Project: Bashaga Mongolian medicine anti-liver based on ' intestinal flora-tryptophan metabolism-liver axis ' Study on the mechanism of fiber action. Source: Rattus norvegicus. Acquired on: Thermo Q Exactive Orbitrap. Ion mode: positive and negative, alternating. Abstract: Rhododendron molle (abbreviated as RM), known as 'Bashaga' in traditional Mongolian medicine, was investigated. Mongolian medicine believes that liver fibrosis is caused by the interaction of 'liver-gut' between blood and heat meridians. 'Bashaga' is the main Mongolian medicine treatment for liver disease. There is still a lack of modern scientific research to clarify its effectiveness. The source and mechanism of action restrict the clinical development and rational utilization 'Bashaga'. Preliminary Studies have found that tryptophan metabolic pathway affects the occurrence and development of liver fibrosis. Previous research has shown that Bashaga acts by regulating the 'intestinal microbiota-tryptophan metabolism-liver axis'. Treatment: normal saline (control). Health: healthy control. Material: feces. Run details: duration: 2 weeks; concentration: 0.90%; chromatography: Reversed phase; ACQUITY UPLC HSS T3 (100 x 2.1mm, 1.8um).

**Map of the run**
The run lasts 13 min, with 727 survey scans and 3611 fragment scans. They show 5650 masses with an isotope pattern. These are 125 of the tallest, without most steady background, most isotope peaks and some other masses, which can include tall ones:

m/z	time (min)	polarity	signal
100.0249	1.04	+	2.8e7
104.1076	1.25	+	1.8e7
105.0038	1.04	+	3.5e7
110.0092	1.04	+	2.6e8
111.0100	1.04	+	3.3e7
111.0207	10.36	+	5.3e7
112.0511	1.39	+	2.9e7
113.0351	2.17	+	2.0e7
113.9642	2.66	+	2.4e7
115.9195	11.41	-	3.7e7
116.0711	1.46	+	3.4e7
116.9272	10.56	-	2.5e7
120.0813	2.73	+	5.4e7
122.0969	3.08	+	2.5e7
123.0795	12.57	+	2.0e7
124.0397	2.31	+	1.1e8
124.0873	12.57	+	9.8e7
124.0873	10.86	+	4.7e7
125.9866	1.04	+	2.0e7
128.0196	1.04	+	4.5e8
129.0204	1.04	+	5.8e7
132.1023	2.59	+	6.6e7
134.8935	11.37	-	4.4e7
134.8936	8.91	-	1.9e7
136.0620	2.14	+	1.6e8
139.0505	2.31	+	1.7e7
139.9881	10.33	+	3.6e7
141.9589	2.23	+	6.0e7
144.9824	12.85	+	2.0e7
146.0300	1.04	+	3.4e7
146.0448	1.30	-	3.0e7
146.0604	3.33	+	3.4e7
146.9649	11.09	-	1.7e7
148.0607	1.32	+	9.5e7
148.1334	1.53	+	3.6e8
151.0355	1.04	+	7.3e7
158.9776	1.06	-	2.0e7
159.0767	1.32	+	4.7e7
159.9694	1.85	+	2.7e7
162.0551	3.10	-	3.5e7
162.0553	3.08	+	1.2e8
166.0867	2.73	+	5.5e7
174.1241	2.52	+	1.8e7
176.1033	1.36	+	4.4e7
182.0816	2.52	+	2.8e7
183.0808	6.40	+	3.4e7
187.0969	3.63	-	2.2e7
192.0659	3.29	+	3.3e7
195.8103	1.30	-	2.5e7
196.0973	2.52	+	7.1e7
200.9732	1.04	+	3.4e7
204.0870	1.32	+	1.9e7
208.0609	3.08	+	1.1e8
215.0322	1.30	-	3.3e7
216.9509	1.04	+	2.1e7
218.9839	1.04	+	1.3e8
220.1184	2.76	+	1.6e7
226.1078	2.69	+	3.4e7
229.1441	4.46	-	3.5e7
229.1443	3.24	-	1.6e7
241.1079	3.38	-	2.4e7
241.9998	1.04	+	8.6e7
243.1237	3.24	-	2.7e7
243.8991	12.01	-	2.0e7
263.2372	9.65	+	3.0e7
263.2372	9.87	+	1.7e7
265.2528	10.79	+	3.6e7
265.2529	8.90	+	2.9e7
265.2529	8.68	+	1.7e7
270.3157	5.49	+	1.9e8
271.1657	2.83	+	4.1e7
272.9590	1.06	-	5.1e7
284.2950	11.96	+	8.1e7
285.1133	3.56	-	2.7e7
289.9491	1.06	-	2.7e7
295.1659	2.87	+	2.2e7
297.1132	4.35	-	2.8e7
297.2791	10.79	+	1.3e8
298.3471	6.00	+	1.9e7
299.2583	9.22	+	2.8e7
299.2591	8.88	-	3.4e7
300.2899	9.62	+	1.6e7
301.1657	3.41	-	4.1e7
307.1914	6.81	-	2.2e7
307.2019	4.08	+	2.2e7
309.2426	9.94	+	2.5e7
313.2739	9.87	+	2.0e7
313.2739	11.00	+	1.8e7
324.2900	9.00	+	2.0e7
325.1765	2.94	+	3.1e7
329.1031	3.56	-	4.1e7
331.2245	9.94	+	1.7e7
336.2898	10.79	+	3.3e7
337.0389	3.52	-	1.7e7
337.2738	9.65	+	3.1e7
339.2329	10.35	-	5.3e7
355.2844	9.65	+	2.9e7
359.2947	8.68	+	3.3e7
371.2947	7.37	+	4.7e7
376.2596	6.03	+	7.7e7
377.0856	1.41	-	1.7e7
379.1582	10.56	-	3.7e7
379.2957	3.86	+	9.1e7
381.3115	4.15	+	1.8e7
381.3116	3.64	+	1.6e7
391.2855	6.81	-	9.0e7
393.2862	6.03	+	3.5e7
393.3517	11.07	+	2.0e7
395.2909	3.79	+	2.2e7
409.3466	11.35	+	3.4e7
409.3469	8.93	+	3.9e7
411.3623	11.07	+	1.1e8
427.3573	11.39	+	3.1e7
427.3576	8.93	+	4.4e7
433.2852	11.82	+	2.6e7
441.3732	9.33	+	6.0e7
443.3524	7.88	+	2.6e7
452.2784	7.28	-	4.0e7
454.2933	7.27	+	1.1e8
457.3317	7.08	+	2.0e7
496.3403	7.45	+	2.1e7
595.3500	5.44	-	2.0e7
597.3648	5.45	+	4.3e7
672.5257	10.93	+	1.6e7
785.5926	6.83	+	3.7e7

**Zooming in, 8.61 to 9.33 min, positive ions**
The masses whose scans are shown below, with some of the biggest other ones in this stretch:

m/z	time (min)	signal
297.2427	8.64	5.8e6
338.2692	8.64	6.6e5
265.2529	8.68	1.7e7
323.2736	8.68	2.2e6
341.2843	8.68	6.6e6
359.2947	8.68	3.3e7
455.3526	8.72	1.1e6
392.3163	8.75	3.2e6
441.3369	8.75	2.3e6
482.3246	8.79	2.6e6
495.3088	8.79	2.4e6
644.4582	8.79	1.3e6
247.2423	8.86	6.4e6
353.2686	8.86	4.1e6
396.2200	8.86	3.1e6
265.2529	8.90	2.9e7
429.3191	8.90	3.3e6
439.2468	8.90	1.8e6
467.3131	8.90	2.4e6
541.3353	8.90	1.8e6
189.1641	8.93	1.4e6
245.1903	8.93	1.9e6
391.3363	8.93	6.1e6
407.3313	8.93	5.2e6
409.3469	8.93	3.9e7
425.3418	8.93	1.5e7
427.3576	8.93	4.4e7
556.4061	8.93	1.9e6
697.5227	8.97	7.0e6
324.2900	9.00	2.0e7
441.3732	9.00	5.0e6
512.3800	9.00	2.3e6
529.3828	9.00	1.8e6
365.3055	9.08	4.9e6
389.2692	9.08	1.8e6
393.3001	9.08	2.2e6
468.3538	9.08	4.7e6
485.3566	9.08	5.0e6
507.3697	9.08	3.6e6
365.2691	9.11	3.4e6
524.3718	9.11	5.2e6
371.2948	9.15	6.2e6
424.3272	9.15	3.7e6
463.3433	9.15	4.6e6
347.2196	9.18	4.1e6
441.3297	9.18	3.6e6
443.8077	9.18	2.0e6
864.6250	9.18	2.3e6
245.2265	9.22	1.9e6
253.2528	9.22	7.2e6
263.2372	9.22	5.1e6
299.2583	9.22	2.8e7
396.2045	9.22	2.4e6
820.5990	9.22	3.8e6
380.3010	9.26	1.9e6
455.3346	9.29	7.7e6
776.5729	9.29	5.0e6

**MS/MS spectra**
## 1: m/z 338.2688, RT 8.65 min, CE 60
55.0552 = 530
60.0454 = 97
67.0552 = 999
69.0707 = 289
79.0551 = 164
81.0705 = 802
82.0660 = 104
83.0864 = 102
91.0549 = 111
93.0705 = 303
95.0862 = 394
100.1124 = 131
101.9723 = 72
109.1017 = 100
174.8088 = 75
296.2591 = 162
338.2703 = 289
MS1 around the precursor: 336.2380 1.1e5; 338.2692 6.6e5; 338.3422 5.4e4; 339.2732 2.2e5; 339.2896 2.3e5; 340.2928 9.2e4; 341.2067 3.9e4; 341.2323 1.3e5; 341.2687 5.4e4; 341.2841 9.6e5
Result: The ion is C20H36NO3+. Estimated probability 1.00.
Annotated peaks: 55.0552 = C4H7+ | 60.0454 = C2H6NO+ | 67.0552 = C5H7+ | 69.0707 = C5H9+ | 79.0551 = C6H7+ | 81.0705 = C6H9+ | 82.0660 = C5H8N+ | 83.0864 = C6H11+ | 91.0549 = C7H7+ | 93.0705 = C7H9+ | 95.0862 = C7H11+ | 100.1124 = C6H14N+ | 109.1017 = C8H13+ | 296.2591 = C18H34NO2+ (loss of C2H2O) | 338.2703 = precursor
Candidates for C20H35NO3 [M+H]+, with the chance of each: 0.33 2-acetamidooctadeca-9,12-dienoic acid, CCCCCC=CCC=CCCCCCCC(NC(C)=O)C(=O)O | 0.10 [(2S,3R,11E)-2-acetamidohexadeca-11,15-dien-3-yl] acetate, C=CCCC=CCCCCCCCC(OC(C)=O)C(C)NC(C)=O | 0.57 not listed

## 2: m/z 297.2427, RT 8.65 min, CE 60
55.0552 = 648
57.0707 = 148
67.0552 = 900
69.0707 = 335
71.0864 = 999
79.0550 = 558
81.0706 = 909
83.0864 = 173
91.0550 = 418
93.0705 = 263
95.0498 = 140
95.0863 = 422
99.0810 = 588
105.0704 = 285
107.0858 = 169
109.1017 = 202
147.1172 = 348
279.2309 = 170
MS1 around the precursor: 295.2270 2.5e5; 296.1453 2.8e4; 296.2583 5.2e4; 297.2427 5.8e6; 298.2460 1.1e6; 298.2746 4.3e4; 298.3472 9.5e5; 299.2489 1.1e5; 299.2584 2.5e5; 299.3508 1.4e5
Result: A weak lead: FA 18:2;O, C18H32O3, [M+H]+. Estimated probability 0.60.
Annotated peaks: 55.0552 = C4H7+ | 57.0707 = C4H9+ | 67.0552 = C5H7+ | 69.0707 = C5H9+ | 71.0864 = C5H11+ | 79.0550 = C6H7+ | 81.0706 = C6H9+ | 83.0864 = C6H11+ | 91.0550 = C7H7+ | 93.0705 = C7H9+ | 95.0498 = C6H7O+ | 95.0863 = C7H11+ | 99.0810 = C6H11O+ | 105.0704 = C8H9+ | 107.0858 = C8H11+ | 109.1017 = C8H13+ | 147.1172 = C11H15+

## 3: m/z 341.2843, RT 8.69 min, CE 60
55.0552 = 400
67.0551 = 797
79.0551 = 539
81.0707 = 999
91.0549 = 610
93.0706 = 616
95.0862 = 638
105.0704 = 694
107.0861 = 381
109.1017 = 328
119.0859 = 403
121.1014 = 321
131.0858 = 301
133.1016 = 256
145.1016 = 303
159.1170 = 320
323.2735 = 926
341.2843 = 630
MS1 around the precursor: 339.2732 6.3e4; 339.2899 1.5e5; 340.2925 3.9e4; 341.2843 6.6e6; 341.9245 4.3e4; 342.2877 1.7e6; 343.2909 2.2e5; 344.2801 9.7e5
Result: The ion is C24H37O+. Estimated probability 1.00.
Annotated peaks: 55.0552 = C4H7+ | 67.0551 = C5H7+ | 79.0551 = C6H7+ | 81.0707 = C6H9+ | 91.0549 = C7H7+ | 93.0706 = C7H9+ | 95.0862 = C7H11+ | 105.0704 = C8H9+ | 107.0861 = C8H11+ | 109.1017 = C8H13+ | 119.0859 = C9H11+ | 121.1014 = C9H13+ | 131.0858 = C10H11+ | 133.1016 = C10H13+ | 145.1016 = C11H13+ | 159.1170 = C12H15+ | 341.2843 = precursor

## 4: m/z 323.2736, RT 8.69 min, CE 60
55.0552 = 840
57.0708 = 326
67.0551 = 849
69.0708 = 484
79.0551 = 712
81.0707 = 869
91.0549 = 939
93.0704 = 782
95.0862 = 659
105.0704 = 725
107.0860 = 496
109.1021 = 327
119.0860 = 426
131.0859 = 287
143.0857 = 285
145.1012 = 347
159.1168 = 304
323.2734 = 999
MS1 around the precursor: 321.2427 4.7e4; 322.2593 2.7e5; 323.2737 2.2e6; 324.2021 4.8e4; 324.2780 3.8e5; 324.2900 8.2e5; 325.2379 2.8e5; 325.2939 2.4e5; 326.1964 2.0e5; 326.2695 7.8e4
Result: The ion is C24H35+. This ion alone may not settle the call. Estimated probability 0.98.
Annotated peaks: 55.0552 = C4H7+ | 57.0708 = C4H9+ | 67.0551 = C5H7+ | 69.0708 = C5H9+ | 79.0551 = C6H7+ | 81.0707 = C6H9+ | 91.0549 = C7H7+ | 93.0704 = C7H9+ | 95.0862 = C7H11+ | 105.0704 = C8H9+ | 107.0860 = C8H11+ | 109.1021 = C8H13+ | 119.0860 = C9H11+ | 131.0859 = C10H11+ | 143.0857 = C11H11+ | 145.1012 = C11H13+ | 159.1168 = C12H15+ | 323.2734 = precursor

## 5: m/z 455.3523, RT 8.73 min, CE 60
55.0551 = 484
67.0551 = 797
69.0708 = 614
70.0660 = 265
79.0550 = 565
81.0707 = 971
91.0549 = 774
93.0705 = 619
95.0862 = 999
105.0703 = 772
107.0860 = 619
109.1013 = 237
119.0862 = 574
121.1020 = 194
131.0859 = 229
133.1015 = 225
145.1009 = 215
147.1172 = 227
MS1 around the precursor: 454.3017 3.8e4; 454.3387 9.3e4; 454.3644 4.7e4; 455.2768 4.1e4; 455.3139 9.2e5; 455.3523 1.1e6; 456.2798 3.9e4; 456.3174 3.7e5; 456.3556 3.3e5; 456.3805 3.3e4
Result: Low-mass fragments fit 147.1172 C11H15+, 133.1015 C10H13+, 131.0859 C10H11+, 121.1020 C9H13+, 119.0862 C9H11+, 109.1013 C8H13+, 107.0860 C8H11+, 105.0703 C8H9+, 95.0862 C7H11+, 93.0705 C7H9+, 91.0549 C7H7+, 81.0707 C6H9+, 79.0550 C6H7+, 70.0660 C4H8N+, 69.0708 C5H9+, 67.0551 C5H7+. Commonly read as 91.0549 (benzyl or tropylium), 70.0660 (proline immonium), though other structures fit. Formula: undetermined. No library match.

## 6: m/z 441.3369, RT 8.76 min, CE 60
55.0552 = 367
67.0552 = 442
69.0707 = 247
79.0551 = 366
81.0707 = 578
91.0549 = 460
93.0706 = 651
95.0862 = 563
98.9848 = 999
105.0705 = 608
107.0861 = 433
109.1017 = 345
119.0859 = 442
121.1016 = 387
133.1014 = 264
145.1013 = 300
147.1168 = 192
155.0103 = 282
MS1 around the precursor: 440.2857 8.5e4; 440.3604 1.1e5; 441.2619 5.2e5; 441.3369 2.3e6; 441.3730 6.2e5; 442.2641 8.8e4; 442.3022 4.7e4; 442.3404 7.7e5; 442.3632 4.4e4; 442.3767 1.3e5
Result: The ion is C29H45O3+. Estimated probability 1.00.
Annotated peaks: 55.0552 = C4H7+ | 67.0552 = C5H7+ | 69.0707 = C5H9+ | 79.0551 = C6H7+ | 81.0707 = C6H9+ | 91.0549 = C7H7+ | 93.0706 = C7H9+ | 95.0862 = C7H11+ | 105.0705 = C8H9+ | 107.0861 = C8H11+ | 109.1017 = C8H13+ | 119.0859 = C9H11+ | 121.1016 = C9H13+ | 133.1014 = C10H13+ | 145.1013 = C11H13+ | 147.1168 = C11H15+

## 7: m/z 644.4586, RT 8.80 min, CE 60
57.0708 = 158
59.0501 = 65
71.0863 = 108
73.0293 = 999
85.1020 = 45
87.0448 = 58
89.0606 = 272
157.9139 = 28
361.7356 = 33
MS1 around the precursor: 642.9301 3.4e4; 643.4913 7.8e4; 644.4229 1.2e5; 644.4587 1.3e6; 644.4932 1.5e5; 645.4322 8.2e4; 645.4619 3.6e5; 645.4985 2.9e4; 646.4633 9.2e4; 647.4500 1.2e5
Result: Formula candidates: C31H66NO12+ 0.86. The first would be C31H62O12 as [M+NH4]+. If C31H66NO12+: assigned product ions: 89.0606 C4H9O2+, 87.0448 C4H7O2+, 85.1020 C6H13+, 73.0293 C3H5O2+, 71.0863 C5H11+, 59.0501 C3H7O+, 57.0708 C4H9+. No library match.

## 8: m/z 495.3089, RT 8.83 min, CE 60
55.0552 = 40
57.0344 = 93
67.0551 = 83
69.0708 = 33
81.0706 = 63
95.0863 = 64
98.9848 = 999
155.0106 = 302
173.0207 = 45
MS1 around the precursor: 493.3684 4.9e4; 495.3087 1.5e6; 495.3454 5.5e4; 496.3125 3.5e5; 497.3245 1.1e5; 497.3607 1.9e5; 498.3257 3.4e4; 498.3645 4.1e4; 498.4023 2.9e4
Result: C24H48O8P+; most likely C24H47O8P as [M+H]+. No structure assigned. Estimated probability 0.96.
Annotated peaks: 57.0344 = C3H5O+ | 67.0551 = C5H7+ | 81.0706 = C6H9+ | 95.0863 = C7H11+ | 98.9848 = H4O4P+ | 155.0106 = C3H8O5P+

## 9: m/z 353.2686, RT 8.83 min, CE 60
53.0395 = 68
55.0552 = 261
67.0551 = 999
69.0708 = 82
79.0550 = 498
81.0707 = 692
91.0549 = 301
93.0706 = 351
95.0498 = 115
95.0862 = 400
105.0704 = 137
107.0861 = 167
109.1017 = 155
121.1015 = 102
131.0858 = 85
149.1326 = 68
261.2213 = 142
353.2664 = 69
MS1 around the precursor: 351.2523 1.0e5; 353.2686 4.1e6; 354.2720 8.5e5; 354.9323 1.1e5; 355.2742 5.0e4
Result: A weak lead: MG 18:3, C21H36O4, [M+H]+. Estimated probability 0.56.
Annotated peaks: 53.0395 = C4H5+ | 55.0552 = C4H7+ | 67.0551 = C5H7+ | 69.0708 = C5H9+ | 79.0550 = C6H7+ | 81.0707 = C6H9+ | 91.0549 = C7H7+ | 93.0706 = C7H9+ | 95.0498 = C6H7O+ | 95.0862 = C7H11+ | 105.0704 = C8H9+ | 107.0861 = C8H11+ | 109.1017 = C8H13+ | 121.1015 = C9H13+ | 131.0858 = C10H11+ | 149.1326 = C11H17+ | 353.2664 = precursor

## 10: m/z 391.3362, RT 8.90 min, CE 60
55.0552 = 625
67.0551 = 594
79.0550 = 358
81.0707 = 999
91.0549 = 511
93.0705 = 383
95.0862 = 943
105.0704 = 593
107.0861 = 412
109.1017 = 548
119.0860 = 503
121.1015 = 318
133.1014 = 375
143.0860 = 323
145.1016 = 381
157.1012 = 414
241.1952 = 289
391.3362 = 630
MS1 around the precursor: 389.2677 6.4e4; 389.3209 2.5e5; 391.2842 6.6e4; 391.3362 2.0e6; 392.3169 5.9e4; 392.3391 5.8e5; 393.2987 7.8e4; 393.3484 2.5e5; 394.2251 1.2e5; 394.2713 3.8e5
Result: Best ion formula, uncertain: C29H43+. Estimated probability 0.68.
Annotated peaks: 55.0552 = C4H7+ | 67.0551 = C5H7+ | 79.0550 = C6H7+ | 81.0707 = C6H9+ | 91.0549 = C7H7+ | 93.0705 = C7H9+ | 95.0862 = C7H11+ | 105.0704 = C8H9+ | 107.0861 = C8H11+ | 109.1017 = C8H13+ | 119.0860 = C9H11+ | 121.1015 = C9H13+ | 133.1014 = C10H13+ | 143.0860 = C11H11+ | 145.1016 = C11H13+ | 157.1012 = C12H13+ | 391.3362 = precursor

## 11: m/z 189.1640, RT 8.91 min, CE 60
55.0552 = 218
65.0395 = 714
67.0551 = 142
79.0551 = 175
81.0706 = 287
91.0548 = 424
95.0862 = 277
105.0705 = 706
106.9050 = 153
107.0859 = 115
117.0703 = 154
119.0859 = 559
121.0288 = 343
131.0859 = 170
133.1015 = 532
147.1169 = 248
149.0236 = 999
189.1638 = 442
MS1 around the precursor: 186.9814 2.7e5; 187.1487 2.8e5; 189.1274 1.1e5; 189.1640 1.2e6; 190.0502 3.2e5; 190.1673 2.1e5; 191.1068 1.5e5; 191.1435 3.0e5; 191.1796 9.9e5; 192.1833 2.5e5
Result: The ion is C14H21+. Estimated probability 1.00.
Annotated peaks: 55.0552 = C4H7+ | 65.0395 = C5H5+ | 67.0551 = C5H7+ | 79.0551 = C6H7+ | 81.0706 = C6H9+ | 91.0548 = C7H7+ (loss of C7H14) | 95.0862 = C7H11+ (loss of C7H10) | 105.0705 = C8H9+ (loss of C6H12) | 107.0859 = C8H11+ (loss of C6H10) | 117.0703 = C9H9+ (loss of C5H12) | 119.0859 = C9H11+ (loss of C5H10) | 131.0859 = C10H11+ (loss of C4H10) | 133.1015 = C10H13+ (loss of C4H8) | 147.1169 = C11H15+ (loss of C3H6) | 189.1638 = precursor

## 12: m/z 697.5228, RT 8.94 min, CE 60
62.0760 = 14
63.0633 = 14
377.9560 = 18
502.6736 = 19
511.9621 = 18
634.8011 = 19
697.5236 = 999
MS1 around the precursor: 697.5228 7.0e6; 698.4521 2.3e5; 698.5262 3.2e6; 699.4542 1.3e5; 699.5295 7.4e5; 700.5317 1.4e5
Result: Reads as inorganic or metal-containing ion. Estimated probability 0.65.

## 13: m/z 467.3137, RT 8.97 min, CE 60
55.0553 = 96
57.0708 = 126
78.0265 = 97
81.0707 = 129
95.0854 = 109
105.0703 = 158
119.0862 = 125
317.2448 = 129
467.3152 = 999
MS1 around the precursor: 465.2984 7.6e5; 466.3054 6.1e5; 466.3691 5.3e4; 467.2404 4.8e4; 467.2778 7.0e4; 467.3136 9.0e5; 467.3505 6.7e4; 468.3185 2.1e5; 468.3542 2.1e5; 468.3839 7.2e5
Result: Best ion formula, uncertain: C28H44NaO4+. This ion alone may not settle the call. Estimated probability 0.56.
Annotated peaks: 55.0553 = C4H7+ | 57.0708 = C4H9+ | 81.0707 = C6H9+ | 95.0854 = C7H11+ | 105.0703 = C8H9+ | 119.0862 = C9H11+ | 467.3152 = precursor

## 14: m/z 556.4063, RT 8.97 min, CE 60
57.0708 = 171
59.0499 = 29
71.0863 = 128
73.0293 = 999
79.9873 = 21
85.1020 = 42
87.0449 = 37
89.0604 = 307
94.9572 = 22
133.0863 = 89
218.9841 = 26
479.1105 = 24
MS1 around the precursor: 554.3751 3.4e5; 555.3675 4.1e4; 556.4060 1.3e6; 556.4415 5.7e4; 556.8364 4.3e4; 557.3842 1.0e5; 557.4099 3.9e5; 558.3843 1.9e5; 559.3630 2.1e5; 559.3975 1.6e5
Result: C27H58NO10+; most likely C27H54O10 as [M+NH4]+. No structure assigned. Estimated probability 0.83.
Annotated peaks: 57.0708 = C4H9+ | 71.0863 = C5H11+ | 73.0293 = C3H5O2+ | 85.1020 = C6H13+ | 89.0604 = C4H9O2+ | 133.0863 = C6H13O3+

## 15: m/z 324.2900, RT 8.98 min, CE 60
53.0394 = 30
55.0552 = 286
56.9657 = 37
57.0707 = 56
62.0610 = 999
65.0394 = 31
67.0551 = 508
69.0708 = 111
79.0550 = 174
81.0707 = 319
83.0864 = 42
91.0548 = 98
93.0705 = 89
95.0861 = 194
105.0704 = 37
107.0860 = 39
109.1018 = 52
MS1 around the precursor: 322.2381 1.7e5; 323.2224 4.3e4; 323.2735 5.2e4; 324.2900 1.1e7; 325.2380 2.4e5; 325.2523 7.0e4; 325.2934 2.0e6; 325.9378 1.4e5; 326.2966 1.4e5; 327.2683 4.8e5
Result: A weak lead: NAE 18:2, C20H37NO2, [M+H]+. Estimated probability 0.90.
Annotated peaks: 55.0552 = C4H7+ | 57.0707 = C4H9+ | 62.0610 = C2H8NO+ | 67.0551 = C5H7+ | 69.0708 = C5H9+ | 79.0550 = C6H7+ | 81.0707 = C6H9+ | 83.0864 = C6H11+ | 91.0548 = C7H7+ | 93.0705 = C7H9+ | 95.0861 = C7H11+ | 109.1018 = C8H13+

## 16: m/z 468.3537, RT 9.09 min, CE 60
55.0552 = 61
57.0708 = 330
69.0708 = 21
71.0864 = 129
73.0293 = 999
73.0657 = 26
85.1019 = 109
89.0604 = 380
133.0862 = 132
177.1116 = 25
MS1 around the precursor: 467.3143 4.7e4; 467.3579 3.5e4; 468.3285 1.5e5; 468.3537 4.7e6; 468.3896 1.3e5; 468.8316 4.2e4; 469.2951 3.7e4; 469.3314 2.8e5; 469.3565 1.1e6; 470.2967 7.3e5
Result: C23H50NO8+; most likely C23H46O8 as [M+NH4]+. No structure assigned. Estimated probability 0.79.
Annotated peaks: 55.0552 = C4H7+ | 57.0708 = C4H9+ | 71.0864 = C5H11+ | 73.0293 = C3H5O2+ | 85.1019 = C6H13+ | 89.0604 = C4H9O2+ | 133.0862 = C6H13O3+
Candidates for C23H46O8 [M+NH4]+, with the chance of each: 0.19 CCCCCCCCCCOCCOCCOCCOCCOCCOCCOC=O (in silico) | 0.81 not listed

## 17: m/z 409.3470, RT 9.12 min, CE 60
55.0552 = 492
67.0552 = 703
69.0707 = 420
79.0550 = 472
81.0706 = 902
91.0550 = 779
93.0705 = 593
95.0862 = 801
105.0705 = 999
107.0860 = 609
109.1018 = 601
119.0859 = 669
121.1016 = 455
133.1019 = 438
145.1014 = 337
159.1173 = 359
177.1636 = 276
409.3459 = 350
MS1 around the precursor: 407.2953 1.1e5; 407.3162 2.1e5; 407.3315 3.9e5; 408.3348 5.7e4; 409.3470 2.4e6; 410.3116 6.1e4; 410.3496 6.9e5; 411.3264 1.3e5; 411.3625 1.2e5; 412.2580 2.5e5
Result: Low-mass fragments fit 159.1173 C12H15+, 133.1019 C10H13+, 121.1016 C9H13+, 119.0859 C9H11+, 109.1018 C8H13+, 107.0860 C8H11+, 105.0705 C8H9+, 95.0862 C7H11+, 93.0705 C7H9+, 91.0550 C7H7+, 81.0706 C6H9+, 79.0550 C6H7+, 69.0707 C5H9+. Commonly read as 91.0550 (benzyl or tropylium), though other structures fit. Formula: undetermined. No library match.

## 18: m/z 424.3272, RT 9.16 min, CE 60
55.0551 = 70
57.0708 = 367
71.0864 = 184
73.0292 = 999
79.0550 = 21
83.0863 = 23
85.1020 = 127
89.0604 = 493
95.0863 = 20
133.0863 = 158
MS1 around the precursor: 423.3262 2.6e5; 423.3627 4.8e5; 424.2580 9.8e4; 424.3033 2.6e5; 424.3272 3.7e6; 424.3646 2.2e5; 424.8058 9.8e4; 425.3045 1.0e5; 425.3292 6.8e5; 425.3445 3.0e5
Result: C21H46NO7+; most likely C21H42O7 as [M+NH4]+. No structure assigned. Estimated probability 0.79. Class: Carboxylic acids and derivatives.
Annotated peaks: 55.0551 = C4H7+ | 57.0708 = C4H9+ | 71.0864 = C5H11+ | 73.0292 = C3H5O2+ | 85.1020 = C6H13+ | 89.0604 = C4H9O2+ | 133.0863 = C6H13O3+
Candidates for C21H42O7 [M+NH4]+, with the chance of each: 0.17 CCCCCCCCCCOCCOCCOCCOCCOCCOC=O (in silico) | 0.83 not listed

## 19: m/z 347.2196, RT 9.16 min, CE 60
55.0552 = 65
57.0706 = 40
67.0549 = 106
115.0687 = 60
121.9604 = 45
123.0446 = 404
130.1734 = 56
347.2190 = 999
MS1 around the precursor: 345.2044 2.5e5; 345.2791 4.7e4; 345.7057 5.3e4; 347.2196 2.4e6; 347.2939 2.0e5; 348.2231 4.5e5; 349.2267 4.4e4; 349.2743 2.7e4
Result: Formula candidates: C19H32NaO4+ 0.55. The first would be C19H32O4 as [M+Na]+. If C19H32NaO4+: fragment formulas: 123.0446 C7H7O2+, 67.0549 C5H7+, 57.0706 C4H9+, 55.0552 C4H7+. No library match.

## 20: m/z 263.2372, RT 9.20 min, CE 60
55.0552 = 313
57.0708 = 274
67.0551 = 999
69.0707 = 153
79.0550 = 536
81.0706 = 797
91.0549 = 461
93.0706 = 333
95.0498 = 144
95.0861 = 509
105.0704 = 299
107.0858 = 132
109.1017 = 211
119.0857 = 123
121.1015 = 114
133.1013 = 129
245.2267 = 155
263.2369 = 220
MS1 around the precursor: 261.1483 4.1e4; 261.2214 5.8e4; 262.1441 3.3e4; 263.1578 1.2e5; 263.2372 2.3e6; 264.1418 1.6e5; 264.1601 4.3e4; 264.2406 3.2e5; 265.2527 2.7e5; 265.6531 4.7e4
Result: The ion is C18H31O+. Estimated probability 1.00.
Annotated peaks: 55.0552 = C4H7+ | 57.0708 = C4H9+ | 67.0551 = C5H7+ | 69.0707 = C5H9+ | 79.0550 = C6H7+ | 81.0706 = C6H9+ | 91.0549 = C7H7+ | 93.0706 = C7H9+ | 95.0498 = C6H7O+ | 95.0861 = C7H11+ | 105.0704 = C8H9+ | 107.0858 = C8H11+ | 109.1017 = C8H13+ | 119.0857 = C9H11+ | 121.1015 = C9H13+ | 133.1013 = C10H13+ | 263.2369 = precursor

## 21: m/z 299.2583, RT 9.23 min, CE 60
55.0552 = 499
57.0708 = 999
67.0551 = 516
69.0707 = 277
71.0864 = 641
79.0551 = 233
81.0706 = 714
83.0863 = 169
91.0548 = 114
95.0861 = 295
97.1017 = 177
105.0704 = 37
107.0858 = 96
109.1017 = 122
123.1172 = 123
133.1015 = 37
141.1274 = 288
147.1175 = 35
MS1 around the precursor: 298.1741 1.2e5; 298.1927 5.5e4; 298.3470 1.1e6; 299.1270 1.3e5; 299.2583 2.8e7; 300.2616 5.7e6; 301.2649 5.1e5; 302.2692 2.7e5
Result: C18H35O3+; most likely C18H34O3 as [M+H]+. No structure assigned. Estimated probability 0.80.
Annotated peaks: 55.0552 = C4H7+ | 57.0708 = C4H9+ | 67.0551 = C5H7+ | 69.0707 = C5H9+ | 71.0864 = C5H11+ | 79.0551 = C6H7+ | 81.0706 = C6H9+ | 83.0863 = C6H11+ | 91.0548 = C7H7+ | 95.0861 = C7H11+ | 97.1017 = C7H13+ | 107.0858 = C8H11+ | 109.1017 = C8H13+ | 123.1172 = C9H15+ | 141.1274 = C9H17O+

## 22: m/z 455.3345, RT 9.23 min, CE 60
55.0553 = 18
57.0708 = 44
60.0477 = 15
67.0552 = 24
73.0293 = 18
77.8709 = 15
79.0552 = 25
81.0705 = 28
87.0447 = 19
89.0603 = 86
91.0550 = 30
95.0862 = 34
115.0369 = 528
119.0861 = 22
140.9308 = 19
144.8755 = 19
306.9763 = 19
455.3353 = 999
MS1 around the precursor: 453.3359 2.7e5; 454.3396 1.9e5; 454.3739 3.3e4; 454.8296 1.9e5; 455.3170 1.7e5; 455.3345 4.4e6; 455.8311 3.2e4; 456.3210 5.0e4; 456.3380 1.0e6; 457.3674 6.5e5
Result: Best ion formula, uncertain: C24H48NaO6+. Estimated probability 0.67.
Annotated peaks: 57.0708 = C4H9+ | 67.0552 = C5H7+ | 79.0552 = C6H7+ | 81.0705 = C6H9+ | 91.0550 = C7H7+ | 95.0862 = C7H11+ | 115.0369 = C3H8NaO3+ | 119.0861 = C9H11+ | 455.3353 = precursor

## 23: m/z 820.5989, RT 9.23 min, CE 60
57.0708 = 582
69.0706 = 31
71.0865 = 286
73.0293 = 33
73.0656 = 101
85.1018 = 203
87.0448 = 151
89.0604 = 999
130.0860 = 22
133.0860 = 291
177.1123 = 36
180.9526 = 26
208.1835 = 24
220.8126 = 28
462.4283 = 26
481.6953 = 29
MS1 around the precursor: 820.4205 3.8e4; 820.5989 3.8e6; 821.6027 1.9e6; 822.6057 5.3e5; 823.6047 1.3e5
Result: C40H86NO15+; most likely C40H82O15 as [M+NH4]+. No structure assigned. Estimated probability 0.86.
Annotated peaks: 57.0708 = C4H9+ | 71.0865 = C5H11+ | 73.0656 = C4H9O+ | 85.1018 = C6H13+ | 87.0448 = C4H7O2+ | 89.0604 = C4H9O2+ | 133.0860 = C6H13O3+

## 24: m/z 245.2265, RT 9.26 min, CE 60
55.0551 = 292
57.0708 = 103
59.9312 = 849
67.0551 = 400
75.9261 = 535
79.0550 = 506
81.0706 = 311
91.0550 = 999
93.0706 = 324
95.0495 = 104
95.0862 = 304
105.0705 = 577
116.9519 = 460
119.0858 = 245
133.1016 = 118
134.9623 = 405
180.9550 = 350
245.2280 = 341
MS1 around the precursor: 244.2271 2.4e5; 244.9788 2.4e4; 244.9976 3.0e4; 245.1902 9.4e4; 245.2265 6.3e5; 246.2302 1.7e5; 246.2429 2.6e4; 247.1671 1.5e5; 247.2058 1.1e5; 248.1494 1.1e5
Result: Best ion formula, uncertain: C18H29+. Estimated probability 0.79.
Annotated peaks: 55.0551 = C4H7+ | 57.0708 = C4H9+ | 67.0551 = C5H7+ | 79.0550 = C6H7+ | 81.0706 = C6H9+ | 91.0550 = C7H7+ | 93.0706 = C7H9+ | 95.0862 = C7H11+ | 105.0705 = C8H9+ | 119.0858 = C9H11+ | 133.1016 = C10H13+ | 245.2280 = precursor

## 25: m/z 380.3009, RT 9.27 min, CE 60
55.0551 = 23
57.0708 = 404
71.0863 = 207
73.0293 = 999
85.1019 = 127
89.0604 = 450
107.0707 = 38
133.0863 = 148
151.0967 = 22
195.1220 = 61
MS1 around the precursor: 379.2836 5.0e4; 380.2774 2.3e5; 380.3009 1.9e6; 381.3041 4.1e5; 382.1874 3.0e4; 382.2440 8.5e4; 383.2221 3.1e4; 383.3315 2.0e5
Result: C19H42NO6+; most likely C19H38O6 as [M+NH4]+. No structure assigned. Estimated probability 0.89.
Annotated peaks: 57.0708 = C4H9+ | 71.0863 = C5H11+ | 73.0293 = C3H5O2+ | 85.1019 = C6H13+ | 89.0604 = C4H9O2+ | 133.0863 = C6H13O3+

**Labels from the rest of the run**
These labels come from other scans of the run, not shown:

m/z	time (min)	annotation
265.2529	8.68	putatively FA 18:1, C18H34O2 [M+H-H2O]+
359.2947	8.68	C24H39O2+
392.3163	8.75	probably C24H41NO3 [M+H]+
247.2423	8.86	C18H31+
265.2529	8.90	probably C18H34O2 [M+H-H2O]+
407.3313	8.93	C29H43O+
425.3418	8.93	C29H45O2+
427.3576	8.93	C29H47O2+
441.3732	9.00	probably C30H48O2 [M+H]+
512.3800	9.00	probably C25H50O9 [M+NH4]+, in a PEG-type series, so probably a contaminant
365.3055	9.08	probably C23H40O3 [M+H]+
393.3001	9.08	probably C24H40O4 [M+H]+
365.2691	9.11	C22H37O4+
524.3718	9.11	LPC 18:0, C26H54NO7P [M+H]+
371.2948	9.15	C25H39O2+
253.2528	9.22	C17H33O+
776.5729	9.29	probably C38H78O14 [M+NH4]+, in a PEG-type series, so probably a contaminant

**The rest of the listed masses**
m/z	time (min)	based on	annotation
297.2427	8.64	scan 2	tentatively FA 18:2;O, C18H32O3 [M+H]+
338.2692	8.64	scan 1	C20H36NO3+
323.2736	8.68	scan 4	probably C24H35+
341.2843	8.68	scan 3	C24H37O+
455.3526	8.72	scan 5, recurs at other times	no label (perhaps background, or a peak's tail)
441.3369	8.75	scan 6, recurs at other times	C29H45O3+ (perhaps background, or a peak's tail)
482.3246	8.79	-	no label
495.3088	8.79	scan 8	probably C24H47O8P [M+H]+
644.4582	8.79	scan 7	no label
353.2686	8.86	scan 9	tentatively MG 18:3, C21H36O4 [M+H]+
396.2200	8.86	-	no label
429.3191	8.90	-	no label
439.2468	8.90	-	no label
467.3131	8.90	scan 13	tentatively C28H44NaO4+
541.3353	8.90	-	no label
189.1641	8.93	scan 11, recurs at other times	C14H21+ (perhaps background, or a peak's tail)
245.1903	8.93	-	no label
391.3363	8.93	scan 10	tentatively C29H43+
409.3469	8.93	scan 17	no label
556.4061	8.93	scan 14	probably C27H54O10 [M+NH4]+, in a PEG-type series, so probably a contaminant
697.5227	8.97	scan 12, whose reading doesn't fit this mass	no label
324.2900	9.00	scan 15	tentatively NAE 18:2, C20H37NO2 [M+H]+
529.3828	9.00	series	likely a PEG-type polymer or detergent, one of a series 44.026 Da apart in neutral mass
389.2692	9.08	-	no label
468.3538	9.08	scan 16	probably C23H46O8 [M+NH4]+, in a PEG-type series, so probably a contaminant
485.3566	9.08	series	likely a PEG-type polymer or detergent, one of a series 44.026 Da apart in neutral mass
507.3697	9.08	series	likely a PEG-type polymer or detergent, one of a series 44.026 Da apart in neutral mass
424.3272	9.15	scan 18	probably C21H42O7 [M+NH4]+, in a PEG-type series, so probably a contaminant
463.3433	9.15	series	likely a PEG-type polymer or detergent, one of a series 44.026 Da apart in neutral mass
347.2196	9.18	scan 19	no label
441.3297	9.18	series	likely a PEG-type polymer or detergent, one of a series 44.026 Da apart in neutral mass
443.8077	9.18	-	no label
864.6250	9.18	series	likely a PEG-type polymer or detergent, one of a series 44.026 Da apart in neutral mass
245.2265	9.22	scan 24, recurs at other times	tentatively C18H29+ (perhaps background, or a peak's tail)
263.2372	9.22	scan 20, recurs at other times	C18H31O+ (perhaps background, or a peak's tail)
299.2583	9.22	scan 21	probably C18H34O3 [M+H]+
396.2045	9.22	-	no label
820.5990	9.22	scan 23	probably C40H82O15 [M+NH4]+, in a PEG-type series, so probably a contaminant
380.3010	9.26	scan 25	probably C19H38O6 [M+NH4]+, in a PEG-type series, so probably a contaminant
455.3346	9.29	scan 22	tentatively C24H48NaO6+